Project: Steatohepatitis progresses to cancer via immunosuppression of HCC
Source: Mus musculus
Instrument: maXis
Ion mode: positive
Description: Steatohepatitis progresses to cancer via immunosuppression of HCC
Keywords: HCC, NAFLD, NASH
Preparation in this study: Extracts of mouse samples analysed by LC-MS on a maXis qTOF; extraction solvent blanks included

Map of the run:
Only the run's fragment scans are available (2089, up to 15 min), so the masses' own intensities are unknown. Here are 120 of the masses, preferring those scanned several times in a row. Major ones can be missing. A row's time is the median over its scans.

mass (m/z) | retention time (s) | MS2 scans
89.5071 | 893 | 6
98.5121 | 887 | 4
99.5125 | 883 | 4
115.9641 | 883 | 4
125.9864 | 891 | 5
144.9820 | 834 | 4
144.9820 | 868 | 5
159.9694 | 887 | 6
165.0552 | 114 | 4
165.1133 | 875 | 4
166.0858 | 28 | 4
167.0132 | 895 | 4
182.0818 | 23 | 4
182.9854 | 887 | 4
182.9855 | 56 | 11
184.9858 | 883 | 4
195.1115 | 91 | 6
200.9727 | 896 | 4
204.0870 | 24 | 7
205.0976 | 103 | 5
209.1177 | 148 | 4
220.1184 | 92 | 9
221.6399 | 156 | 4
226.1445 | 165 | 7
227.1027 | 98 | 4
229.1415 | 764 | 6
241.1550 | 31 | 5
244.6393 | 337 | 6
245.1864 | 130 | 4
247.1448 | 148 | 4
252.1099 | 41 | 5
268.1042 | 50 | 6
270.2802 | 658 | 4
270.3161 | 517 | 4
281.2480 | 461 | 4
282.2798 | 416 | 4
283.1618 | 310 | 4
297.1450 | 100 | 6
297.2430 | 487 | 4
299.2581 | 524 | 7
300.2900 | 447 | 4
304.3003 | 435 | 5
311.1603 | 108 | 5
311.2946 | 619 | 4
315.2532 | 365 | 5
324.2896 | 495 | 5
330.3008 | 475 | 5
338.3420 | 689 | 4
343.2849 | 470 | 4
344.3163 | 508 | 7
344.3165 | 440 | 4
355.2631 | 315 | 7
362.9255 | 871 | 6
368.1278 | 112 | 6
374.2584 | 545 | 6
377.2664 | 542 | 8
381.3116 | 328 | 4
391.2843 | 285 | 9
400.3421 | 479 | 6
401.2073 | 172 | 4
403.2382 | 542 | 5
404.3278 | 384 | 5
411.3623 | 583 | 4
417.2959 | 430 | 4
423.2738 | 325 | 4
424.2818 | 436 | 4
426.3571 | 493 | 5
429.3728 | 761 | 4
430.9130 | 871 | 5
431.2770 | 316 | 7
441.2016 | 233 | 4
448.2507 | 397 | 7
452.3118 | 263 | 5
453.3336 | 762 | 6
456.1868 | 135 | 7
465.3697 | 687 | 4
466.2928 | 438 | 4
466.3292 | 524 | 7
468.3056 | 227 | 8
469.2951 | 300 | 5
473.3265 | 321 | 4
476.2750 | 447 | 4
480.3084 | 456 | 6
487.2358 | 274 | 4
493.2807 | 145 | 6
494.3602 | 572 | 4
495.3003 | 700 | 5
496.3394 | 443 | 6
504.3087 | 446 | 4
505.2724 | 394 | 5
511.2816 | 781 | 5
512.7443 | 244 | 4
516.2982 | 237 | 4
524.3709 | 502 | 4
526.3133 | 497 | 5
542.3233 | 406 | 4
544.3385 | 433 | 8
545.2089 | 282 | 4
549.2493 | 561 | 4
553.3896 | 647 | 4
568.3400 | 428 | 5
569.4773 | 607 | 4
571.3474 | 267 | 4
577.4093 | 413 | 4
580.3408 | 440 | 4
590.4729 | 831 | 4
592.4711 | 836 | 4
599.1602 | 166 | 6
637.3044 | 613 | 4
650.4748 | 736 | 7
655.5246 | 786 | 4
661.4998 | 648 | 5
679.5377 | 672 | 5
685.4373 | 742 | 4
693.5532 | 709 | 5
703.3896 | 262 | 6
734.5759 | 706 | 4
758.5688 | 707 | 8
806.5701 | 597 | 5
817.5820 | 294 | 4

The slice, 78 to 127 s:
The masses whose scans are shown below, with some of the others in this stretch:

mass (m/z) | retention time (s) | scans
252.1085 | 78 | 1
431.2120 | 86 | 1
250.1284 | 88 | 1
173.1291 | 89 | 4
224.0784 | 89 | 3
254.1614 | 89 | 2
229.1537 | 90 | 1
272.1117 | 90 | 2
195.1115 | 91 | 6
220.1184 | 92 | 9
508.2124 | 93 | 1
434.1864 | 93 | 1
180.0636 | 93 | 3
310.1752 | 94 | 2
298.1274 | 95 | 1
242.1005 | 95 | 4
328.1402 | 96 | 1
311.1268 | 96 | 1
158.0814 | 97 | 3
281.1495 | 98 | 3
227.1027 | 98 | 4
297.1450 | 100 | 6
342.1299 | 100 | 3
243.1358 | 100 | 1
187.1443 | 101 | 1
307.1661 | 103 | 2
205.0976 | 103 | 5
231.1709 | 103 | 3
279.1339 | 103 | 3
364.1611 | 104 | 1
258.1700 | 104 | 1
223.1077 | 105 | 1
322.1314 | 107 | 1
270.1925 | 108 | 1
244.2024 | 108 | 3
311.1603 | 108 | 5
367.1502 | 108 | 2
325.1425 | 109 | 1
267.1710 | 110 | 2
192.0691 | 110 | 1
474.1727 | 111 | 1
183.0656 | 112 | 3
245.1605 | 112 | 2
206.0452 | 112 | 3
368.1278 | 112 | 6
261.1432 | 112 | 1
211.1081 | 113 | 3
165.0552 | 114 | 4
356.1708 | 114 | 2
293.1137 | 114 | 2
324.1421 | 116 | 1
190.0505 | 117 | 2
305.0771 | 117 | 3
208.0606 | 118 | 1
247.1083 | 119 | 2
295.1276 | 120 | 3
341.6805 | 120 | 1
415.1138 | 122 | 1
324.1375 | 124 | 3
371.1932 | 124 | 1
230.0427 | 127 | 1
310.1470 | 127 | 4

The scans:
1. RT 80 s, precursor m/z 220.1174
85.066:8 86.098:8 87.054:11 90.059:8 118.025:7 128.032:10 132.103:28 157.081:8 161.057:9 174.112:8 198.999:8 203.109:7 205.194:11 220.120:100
Ion formula C9H18NO5+; adduct and structure open.

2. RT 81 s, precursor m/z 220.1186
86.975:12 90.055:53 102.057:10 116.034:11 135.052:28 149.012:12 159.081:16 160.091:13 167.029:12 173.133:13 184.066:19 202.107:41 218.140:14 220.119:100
[M+H]+ of C9H17NO5; a weak lead is pantothenic acid, CC(C)(CO)C(O)C(=O)NCCC(=O)O or something close to it.

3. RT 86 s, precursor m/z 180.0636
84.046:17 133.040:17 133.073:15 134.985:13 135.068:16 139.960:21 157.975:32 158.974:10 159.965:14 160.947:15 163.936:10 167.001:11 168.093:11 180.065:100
Tentative composition C7H11NNaO3+. This ion alone may not settle the call. Much of the strong signal is not assigned to this ion.

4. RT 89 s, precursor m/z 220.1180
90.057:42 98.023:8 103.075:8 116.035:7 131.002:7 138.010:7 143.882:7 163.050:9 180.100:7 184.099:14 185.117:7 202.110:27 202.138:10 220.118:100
[M+H]+ of C9H17NO5; best candidate, uncertain: pantothenic acid, CC(C)(CO)C(O)C(=O)NCCC(=O)O.

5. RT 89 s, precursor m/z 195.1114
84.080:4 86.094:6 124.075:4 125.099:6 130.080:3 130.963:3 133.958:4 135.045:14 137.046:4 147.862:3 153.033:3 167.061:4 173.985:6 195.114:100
Small ions: 84.080 C5H10N+.

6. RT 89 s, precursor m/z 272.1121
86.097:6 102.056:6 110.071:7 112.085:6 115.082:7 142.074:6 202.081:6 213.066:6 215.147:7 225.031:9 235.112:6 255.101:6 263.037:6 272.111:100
Tentative composition C10H19NNaO6+. This ion alone may not settle the call.

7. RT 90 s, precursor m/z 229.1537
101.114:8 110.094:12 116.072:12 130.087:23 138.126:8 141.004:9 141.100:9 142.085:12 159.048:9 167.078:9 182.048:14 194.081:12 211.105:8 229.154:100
Ion formula C11H21N2O3+; adduct and structure open. This scan alone may not settle the call.

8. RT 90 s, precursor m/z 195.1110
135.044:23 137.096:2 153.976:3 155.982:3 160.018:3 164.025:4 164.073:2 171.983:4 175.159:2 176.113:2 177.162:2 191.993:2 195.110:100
Ion formula C8H16N2NaO2+; adduct and structure open. This ion alone may not settle the call.

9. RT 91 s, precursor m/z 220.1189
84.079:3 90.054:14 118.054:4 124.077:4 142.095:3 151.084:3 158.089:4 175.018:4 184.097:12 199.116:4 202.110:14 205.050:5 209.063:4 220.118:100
Likely formula C9H17NO5 ([M+H]+, ion C9H18NO5+).

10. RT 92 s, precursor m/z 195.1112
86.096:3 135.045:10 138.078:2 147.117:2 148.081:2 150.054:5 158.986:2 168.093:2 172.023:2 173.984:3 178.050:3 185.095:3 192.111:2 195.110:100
Losses from the precursor: C2H7N to 150.054. Small ions: 86.096 C5H12N+.

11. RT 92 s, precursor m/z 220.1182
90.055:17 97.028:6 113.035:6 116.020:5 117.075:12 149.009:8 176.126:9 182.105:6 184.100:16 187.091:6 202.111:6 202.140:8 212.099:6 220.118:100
[M+H]+ of C9H17NO5; best candidate, uncertain: pantothenic acid, CC(C)(CO)C(O)C(=O)NCCC(=O)O.

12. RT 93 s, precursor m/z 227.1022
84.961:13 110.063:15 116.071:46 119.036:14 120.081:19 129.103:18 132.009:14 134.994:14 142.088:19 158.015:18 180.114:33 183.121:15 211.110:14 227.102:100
Ion formula C10H15N2O4+; adduct and structure open. This scan alone may not settle the call.

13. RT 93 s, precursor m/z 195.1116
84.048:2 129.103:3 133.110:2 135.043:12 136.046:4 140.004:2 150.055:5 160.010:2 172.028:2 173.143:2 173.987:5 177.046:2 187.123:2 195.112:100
Losses from the precursor: C2H7N to 150.055.

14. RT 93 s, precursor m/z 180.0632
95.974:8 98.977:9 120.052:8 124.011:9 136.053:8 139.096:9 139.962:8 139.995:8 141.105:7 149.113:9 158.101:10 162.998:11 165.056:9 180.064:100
Ion formula C7H11NNaO3+; adduct and structure open. This ion alone may not settle the call.

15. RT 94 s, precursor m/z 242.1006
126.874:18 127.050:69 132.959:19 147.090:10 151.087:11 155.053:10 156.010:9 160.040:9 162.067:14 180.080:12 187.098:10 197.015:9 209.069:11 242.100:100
This mass peaks at the same time as that of scan 2, and the two masses fit one molecule, C9H17NO5, as [M+H]+ there and [M+Na]+ here. From this scan alone: Tentative composition C11H16NO5+. This scan alone may not settle the call.

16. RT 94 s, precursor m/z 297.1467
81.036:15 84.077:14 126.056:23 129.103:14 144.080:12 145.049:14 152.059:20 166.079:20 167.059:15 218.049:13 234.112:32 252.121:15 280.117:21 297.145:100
Tentative composition C14H21N2O5+. This scan alone may not settle the call.
Fragment ions:
- 126.056 C6H8NO2+
- 129.103 C6H13N2O+
- 144.080 C10H10N+
- 145.049 C6H9O4+
- 167.059 C11H7N2+
- 234.112 C13H16NO3+ (CH5NO2 lost)
- 252.121 C13H18NO4+ (CH3NO lost)
- 280.117 C14H18NO5+ (NH3 lost)
- 297.145 C14H21N2O5+ (precursor)

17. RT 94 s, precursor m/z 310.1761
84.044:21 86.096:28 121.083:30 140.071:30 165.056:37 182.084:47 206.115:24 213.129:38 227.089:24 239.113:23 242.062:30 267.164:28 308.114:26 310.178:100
Ion formula C15H24N3O4+; adduct and structure open. This scan alone may not settle the call.

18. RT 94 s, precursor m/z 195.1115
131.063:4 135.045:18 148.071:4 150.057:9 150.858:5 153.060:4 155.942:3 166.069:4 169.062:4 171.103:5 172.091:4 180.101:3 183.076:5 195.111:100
Ion formula C8H16N2NaO2+; adduct and structure open. This ion alone may not settle the call.

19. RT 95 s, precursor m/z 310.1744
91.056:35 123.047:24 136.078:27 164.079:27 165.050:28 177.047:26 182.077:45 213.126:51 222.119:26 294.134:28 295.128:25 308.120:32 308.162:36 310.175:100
Tentative composition C15H24N3O4+. This scan alone may not settle the call. Much of the strong signal is not assigned to this ion.

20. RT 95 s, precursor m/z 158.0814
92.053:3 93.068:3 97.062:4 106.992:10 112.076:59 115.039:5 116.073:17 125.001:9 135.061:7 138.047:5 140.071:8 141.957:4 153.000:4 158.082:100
N-acetylproline, CC(=O)N1CCCC1C(=O)O; C7H11NO3, [M+H]+. No standard was run. Likely class: Carboxylic acids and derivatives.
Fragment ions:
- 112.076 C6H10NO+ (CH2O2 lost)
- 115.039 C5H7O3+ (C2H5N lost)
- 140.071 C7H10NO2+ (H2O lost)
- 158.082 C7H12NO3+ (precursor)
Chance of each structure for C7H11NO3 [M+H]+:
- 92% N-acetylproline, CC(=O)N1CCCC1C(=O)O
- 8% other

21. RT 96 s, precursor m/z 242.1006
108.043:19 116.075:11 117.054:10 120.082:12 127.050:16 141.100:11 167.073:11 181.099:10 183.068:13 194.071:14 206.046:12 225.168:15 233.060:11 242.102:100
This mass peaks at the same time as that of scan 2, and the two masses fit one molecule, C9H17NO5, as [M+H]+ there and [M+Na]+ here. From this scan alone: Tentative composition C11H16NO5+. This scan alone may not settle the call.

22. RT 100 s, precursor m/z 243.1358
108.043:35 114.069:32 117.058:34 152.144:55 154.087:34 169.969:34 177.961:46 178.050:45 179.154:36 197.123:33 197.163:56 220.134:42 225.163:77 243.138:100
Tentative composition C11H19N2O4+. This scan alone may not settle the call.

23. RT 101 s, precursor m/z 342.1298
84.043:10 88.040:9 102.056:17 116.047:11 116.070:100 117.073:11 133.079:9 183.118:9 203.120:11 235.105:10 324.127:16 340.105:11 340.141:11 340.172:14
Likely formula C14H19N3O7 ([M+H]+, ion C14H20N3O7+). This scan alone may not settle the call.
Fragment ions:
- 84.043 C4H6NO+
- 88.040 C3H6NO2+
- 102.056 C4H8NO2+
- 116.070 C5H10NO2+
Chance of each structure:
- 12% O=C(O)CC(NC(=O)C1CCC(=O)N1)C(=O)N1CCCC1C(=O)O as [M+H]+ (in silico)
- 4% Glu-Asp-Pro, NC(CCC(=O)O)C(=O)NC(CC(=O)O)C(=O)N1CCCC1C(=O)O as [M+H-H2O]+
- 84% other

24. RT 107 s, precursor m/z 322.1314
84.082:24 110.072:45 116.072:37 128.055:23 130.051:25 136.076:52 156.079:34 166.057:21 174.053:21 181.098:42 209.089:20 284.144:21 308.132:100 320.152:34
Small ions: 116.072 C5H10NO2+, 84.082 C5H10N+.

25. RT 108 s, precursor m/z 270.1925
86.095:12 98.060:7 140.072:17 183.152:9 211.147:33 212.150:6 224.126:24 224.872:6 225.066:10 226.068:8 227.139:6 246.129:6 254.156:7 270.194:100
Tentative composition C12H24N5O2+. This scan alone may not settle the call.

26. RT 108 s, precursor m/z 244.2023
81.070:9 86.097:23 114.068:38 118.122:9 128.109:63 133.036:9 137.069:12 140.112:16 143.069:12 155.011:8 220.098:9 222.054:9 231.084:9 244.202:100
Tentative composition C12H26N3O2+. This ion alone may not settle the call.

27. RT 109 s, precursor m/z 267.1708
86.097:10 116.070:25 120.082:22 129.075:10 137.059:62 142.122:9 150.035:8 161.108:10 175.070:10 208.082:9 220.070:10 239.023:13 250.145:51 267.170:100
Likely formula C14H22N2O3 ([M+H]+, ion C14H23N2O3+).
Fragment ions:
- 86.097 C5H12N+
- 116.070 C5H10NO2+
- 137.059 C8H9O2+
- 142.122 C8H16NO+
- 161.108 C10H13N2+
- 250.145 C14H20NO3+ (NH3 lost)
- 267.170 C14H23N2O3+ (precursor)
Chance of each structure for C14H22N2O3 [M+H]+:
- 11% COc1cc(CCC(=O)NCCCCN)ccc1O
- 89% other

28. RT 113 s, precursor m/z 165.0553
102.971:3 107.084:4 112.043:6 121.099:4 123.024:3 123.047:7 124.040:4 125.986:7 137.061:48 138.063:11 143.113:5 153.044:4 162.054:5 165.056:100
Ion formula C9H9O3+; adduct and structure open. This scan alone may not settle the call.
Fragment ions:
- 137.061 C8H9O2+ (CO lost)
- 165.056 C9H9O3+ (precursor)

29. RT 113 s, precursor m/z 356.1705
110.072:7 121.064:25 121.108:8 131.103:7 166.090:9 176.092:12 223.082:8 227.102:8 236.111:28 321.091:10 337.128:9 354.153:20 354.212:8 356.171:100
No confident match or formula.

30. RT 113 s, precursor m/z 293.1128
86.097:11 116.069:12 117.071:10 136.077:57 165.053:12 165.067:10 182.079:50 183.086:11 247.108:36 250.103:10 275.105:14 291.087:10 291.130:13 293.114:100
Tentative composition C14H17N2O5+.

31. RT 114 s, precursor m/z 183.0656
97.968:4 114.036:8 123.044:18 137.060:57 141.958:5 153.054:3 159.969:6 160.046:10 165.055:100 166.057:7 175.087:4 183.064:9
Likely 3,5-Dihydroxyphenylpropionoic acid, O=C(O)CCc1cc(O)cc(O)c1 (C9H10O4, [M+H]+).
Fragment ions:
- 123.044 C7H7O2+ (C2H4O2 lost)
- 137.060 C8H9O2+ (CH2O2 lost)
- 165.055 C9H9O3+ (H2O lost)
- 183.064 C9H11O4+ (precursor)
Chance of each structure for C9H10O4 [M+H]+:
- 71% 3,5-Dihydroxyphenylpropionoic acid, O=C(O)CCc1cc(O)cc(O)c1
- 29% other

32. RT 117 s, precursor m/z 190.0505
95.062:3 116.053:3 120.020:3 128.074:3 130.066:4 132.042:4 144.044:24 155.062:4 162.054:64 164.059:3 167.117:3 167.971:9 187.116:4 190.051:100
Likely formula C10H7NO3 ([M+H]+, ion C10H8NO3+). This scan alone may not settle the call.
Fragment ions:
- 144.044 C9H6NO+ (CH2O2 lost)
- 162.054 C9H8NO2+ (CO lost)
- 190.051 C10H8NO3+ (precursor)
Chance of each structure for C10H7NO3 [M+H]+:
- 28% Kynurenic acid, O=C(O)c1cc(=O)c2ccccc2[nH]1
- 8% 8-hydroxy-2-quinolinecarboxylic acid, O=C(O)c1ccc2cccc(O)c2n1
- 64% other

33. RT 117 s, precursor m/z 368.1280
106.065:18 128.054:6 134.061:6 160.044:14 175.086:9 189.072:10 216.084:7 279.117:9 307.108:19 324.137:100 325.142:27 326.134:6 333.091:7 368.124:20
Likely formula C16H21N3O5S ([M+H]+, ion C16H22N3O5S+). Likely class: Carboxylic acids and derivatives.
Fragment ions:
- 106.065 C7H8N+
- 128.054 C6H10NS+
- 134.061 C8H8NO+
- 160.044 C6H10NO2S+
- 175.086 C10H11N2O+
- 189.072 C12H13S+
- 216.084 C13H14NS+
- 279.117 C14H19N2O2S+ (C2H3NO3 lost)
- 307.108 C15H19N2O3S+ (CH3NO2 lost)
- 324.137 C15H22N3O3S+ (CO2 lost)
- 333.091 C16H17N2O4S+ (H2O + NH3 lost)
- 368.124 C16H22N3O5S+ (precursor)
Chance of each structure for C16H21N3O5S [M+H]+:
- 51% CC1(C)SC(C(NC(=O)C(N)c2ccccc2)C(=O)O)NC1C(=O)O
- 49% other

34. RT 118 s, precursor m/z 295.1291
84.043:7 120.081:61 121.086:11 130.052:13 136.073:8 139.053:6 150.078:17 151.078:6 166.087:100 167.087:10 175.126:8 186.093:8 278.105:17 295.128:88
Glutamylphenylalanine, NC(CCC(=O)NC(Cc1ccccc1)C(=O)O)C(=O)O; C14H18N2O5, [M+H]+. No standard was run. Likely class: Carboxylic acids and derivatives.
Fragment ions:
- 84.043 C4H6NO+
- 120.081 C8H10N+ phenylalanine immonium
- 139.053 C11H7+
- 150.078 C5H12NO4+
- 166.087 C9H12NO2+
- 167.087 C13H11+
- 186.093 C12H12NO+
- 278.105 C14H16NO5+ (NH3 lost)
- 295.128 C14H19N2O5+ (precursor)
Chance of each structure for C14H18N2O5 [M+H]+:
- 100% Glutamylphenylalanine, NC(CCC(=O)NC(Cc1ccccc1)C(=O)O)C(=O)O
- 0% other

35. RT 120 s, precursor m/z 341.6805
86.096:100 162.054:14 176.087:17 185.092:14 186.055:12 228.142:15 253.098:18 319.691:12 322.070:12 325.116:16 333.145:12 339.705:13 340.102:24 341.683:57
Small ions: 86.096 C5H12N+.

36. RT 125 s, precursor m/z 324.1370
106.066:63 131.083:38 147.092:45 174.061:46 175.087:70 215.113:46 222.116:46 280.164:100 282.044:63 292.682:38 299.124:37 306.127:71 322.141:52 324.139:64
Tentative composition C15H22N3O3S+. This scan alone may not settle the call.
Fragment ions:
- 106.066 C7H8N+
- 147.092 C9H11N2+
- 175.087 C10H11N2O+
- 280.164 C14H22N3O3+ (CS lost)
- 306.127 C15H20N3O2S+ (H2O lost)
- 324.139 C15H22N3O3S+ (precursor)
Chance of each structure for C15H21N3O3S [M+H]+:
- 27% CC1(C)SC(CNC(=O)C(N)c2ccccc2)NC1C(=O)O
- 73% other

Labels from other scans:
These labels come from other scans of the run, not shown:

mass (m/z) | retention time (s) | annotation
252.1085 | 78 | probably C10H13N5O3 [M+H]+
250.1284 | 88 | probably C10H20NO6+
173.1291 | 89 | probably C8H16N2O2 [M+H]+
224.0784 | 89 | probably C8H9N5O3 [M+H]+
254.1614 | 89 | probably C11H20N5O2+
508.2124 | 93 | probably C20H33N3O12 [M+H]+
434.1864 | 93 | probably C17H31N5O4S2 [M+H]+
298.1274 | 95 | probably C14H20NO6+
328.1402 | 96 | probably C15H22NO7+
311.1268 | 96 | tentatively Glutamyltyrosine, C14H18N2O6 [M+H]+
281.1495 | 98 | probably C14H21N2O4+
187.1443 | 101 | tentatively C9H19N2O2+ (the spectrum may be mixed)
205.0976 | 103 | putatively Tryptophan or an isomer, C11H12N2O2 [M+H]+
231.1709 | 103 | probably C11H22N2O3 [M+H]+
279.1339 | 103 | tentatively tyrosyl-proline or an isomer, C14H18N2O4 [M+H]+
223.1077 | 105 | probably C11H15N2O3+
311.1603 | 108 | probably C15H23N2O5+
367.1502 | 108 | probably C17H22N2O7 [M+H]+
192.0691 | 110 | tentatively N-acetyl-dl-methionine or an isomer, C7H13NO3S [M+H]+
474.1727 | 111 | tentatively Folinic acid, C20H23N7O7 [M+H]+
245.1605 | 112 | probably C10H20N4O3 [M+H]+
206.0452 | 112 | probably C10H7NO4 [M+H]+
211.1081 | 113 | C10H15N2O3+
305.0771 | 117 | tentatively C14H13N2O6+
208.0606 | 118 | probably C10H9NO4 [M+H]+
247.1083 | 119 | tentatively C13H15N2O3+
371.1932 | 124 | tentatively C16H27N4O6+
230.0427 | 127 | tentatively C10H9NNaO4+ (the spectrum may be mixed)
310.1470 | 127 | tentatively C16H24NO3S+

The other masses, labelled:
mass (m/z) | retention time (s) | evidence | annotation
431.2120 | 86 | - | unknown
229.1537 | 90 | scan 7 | probably C11H21N2O3+
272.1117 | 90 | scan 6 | tentatively C10H19NNaO6+
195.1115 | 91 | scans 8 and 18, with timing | probably [M+Na]+ of the molecule that gives 173.1291 (C8H16N2O2)
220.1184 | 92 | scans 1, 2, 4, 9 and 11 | tentatively pantothenic acid or an isomer, C9H17NO5 [M+H]+
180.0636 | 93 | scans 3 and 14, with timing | probably [M+Na]+ of the molecule that gives 158.0814 (N-acetylproline)
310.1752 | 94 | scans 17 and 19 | probably C15H24N3O4+
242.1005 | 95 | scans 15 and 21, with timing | tentatively C11H16NO5+, though it may just be [M+Na]+ of the molecule that gives 220.1184 (tentatively pantothenic acid or an isomer)
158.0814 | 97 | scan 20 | N-acetylproline, C7H11NO3 [M+H]+
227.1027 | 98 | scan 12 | probably C10H15N2O4+
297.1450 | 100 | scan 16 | tentatively C14H21N2O5+
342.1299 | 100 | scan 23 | probably C14H19N3O7 [M+H]+
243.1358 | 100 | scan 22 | tentatively C11H19N2O4+
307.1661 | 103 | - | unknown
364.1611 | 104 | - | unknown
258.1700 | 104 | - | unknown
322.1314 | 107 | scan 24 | unknown
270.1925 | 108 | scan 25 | tentatively C12H24N5O2+
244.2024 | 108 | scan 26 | tentatively C12H26N3O2+
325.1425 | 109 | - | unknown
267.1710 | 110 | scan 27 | probably C14H22N2O3 [M+H]+
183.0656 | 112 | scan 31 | likely 3,5-Dihydroxyphenylpropionoic acid, C9H10O4 [M+H]+
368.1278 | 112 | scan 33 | probably C16H21N3O5S [M+H]+
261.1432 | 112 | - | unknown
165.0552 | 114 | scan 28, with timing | probably [M+H-H2O]+ of the molecule that gives 183.0656 (likely 3,5-Dihydroxyphenylpropionoic acid)
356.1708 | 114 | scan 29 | unknown
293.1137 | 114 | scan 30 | tentatively C14H17N2O5+
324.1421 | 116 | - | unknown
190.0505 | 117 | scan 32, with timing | probably [M+H-H2O]+ of the molecule that gives 208.0606 (C10H9NO4)
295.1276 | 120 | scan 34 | Glutamylphenylalanine, C14H18N2O5 [M+H]+
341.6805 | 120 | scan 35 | unknown
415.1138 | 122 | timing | probably [2M+H]+ of the molecule that gives 208.0606 (C10H9NO4)
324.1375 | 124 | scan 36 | tentatively C15H22N3O3S+

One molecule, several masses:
- At 89 s, 2 masses probably come from one molecule, C8H16N2O2: 173.1291 [M+H]+ and 195.1115 [M+Na]+.
- At 97 s, 2 masses probably come from one molecule, N-acetylproline (C7H11NO3): 158.0814 [M+H]+ and 180.0636 [M+Na]+.
- At 112 s, 2 masses probably come from one molecule, likely 3,5-Dihydroxyphenylpropionoic acid (C9H10O4): 183.0656 [M+H]+ and 165.0552 [M+H-H2O]+.
- At 118 s, 3 masses probably come from one molecule, C10H9NO4: 208.0606 [M+H]+, 190.0505 [M+H-H2O]+ and 415.1138 [2M+H]+.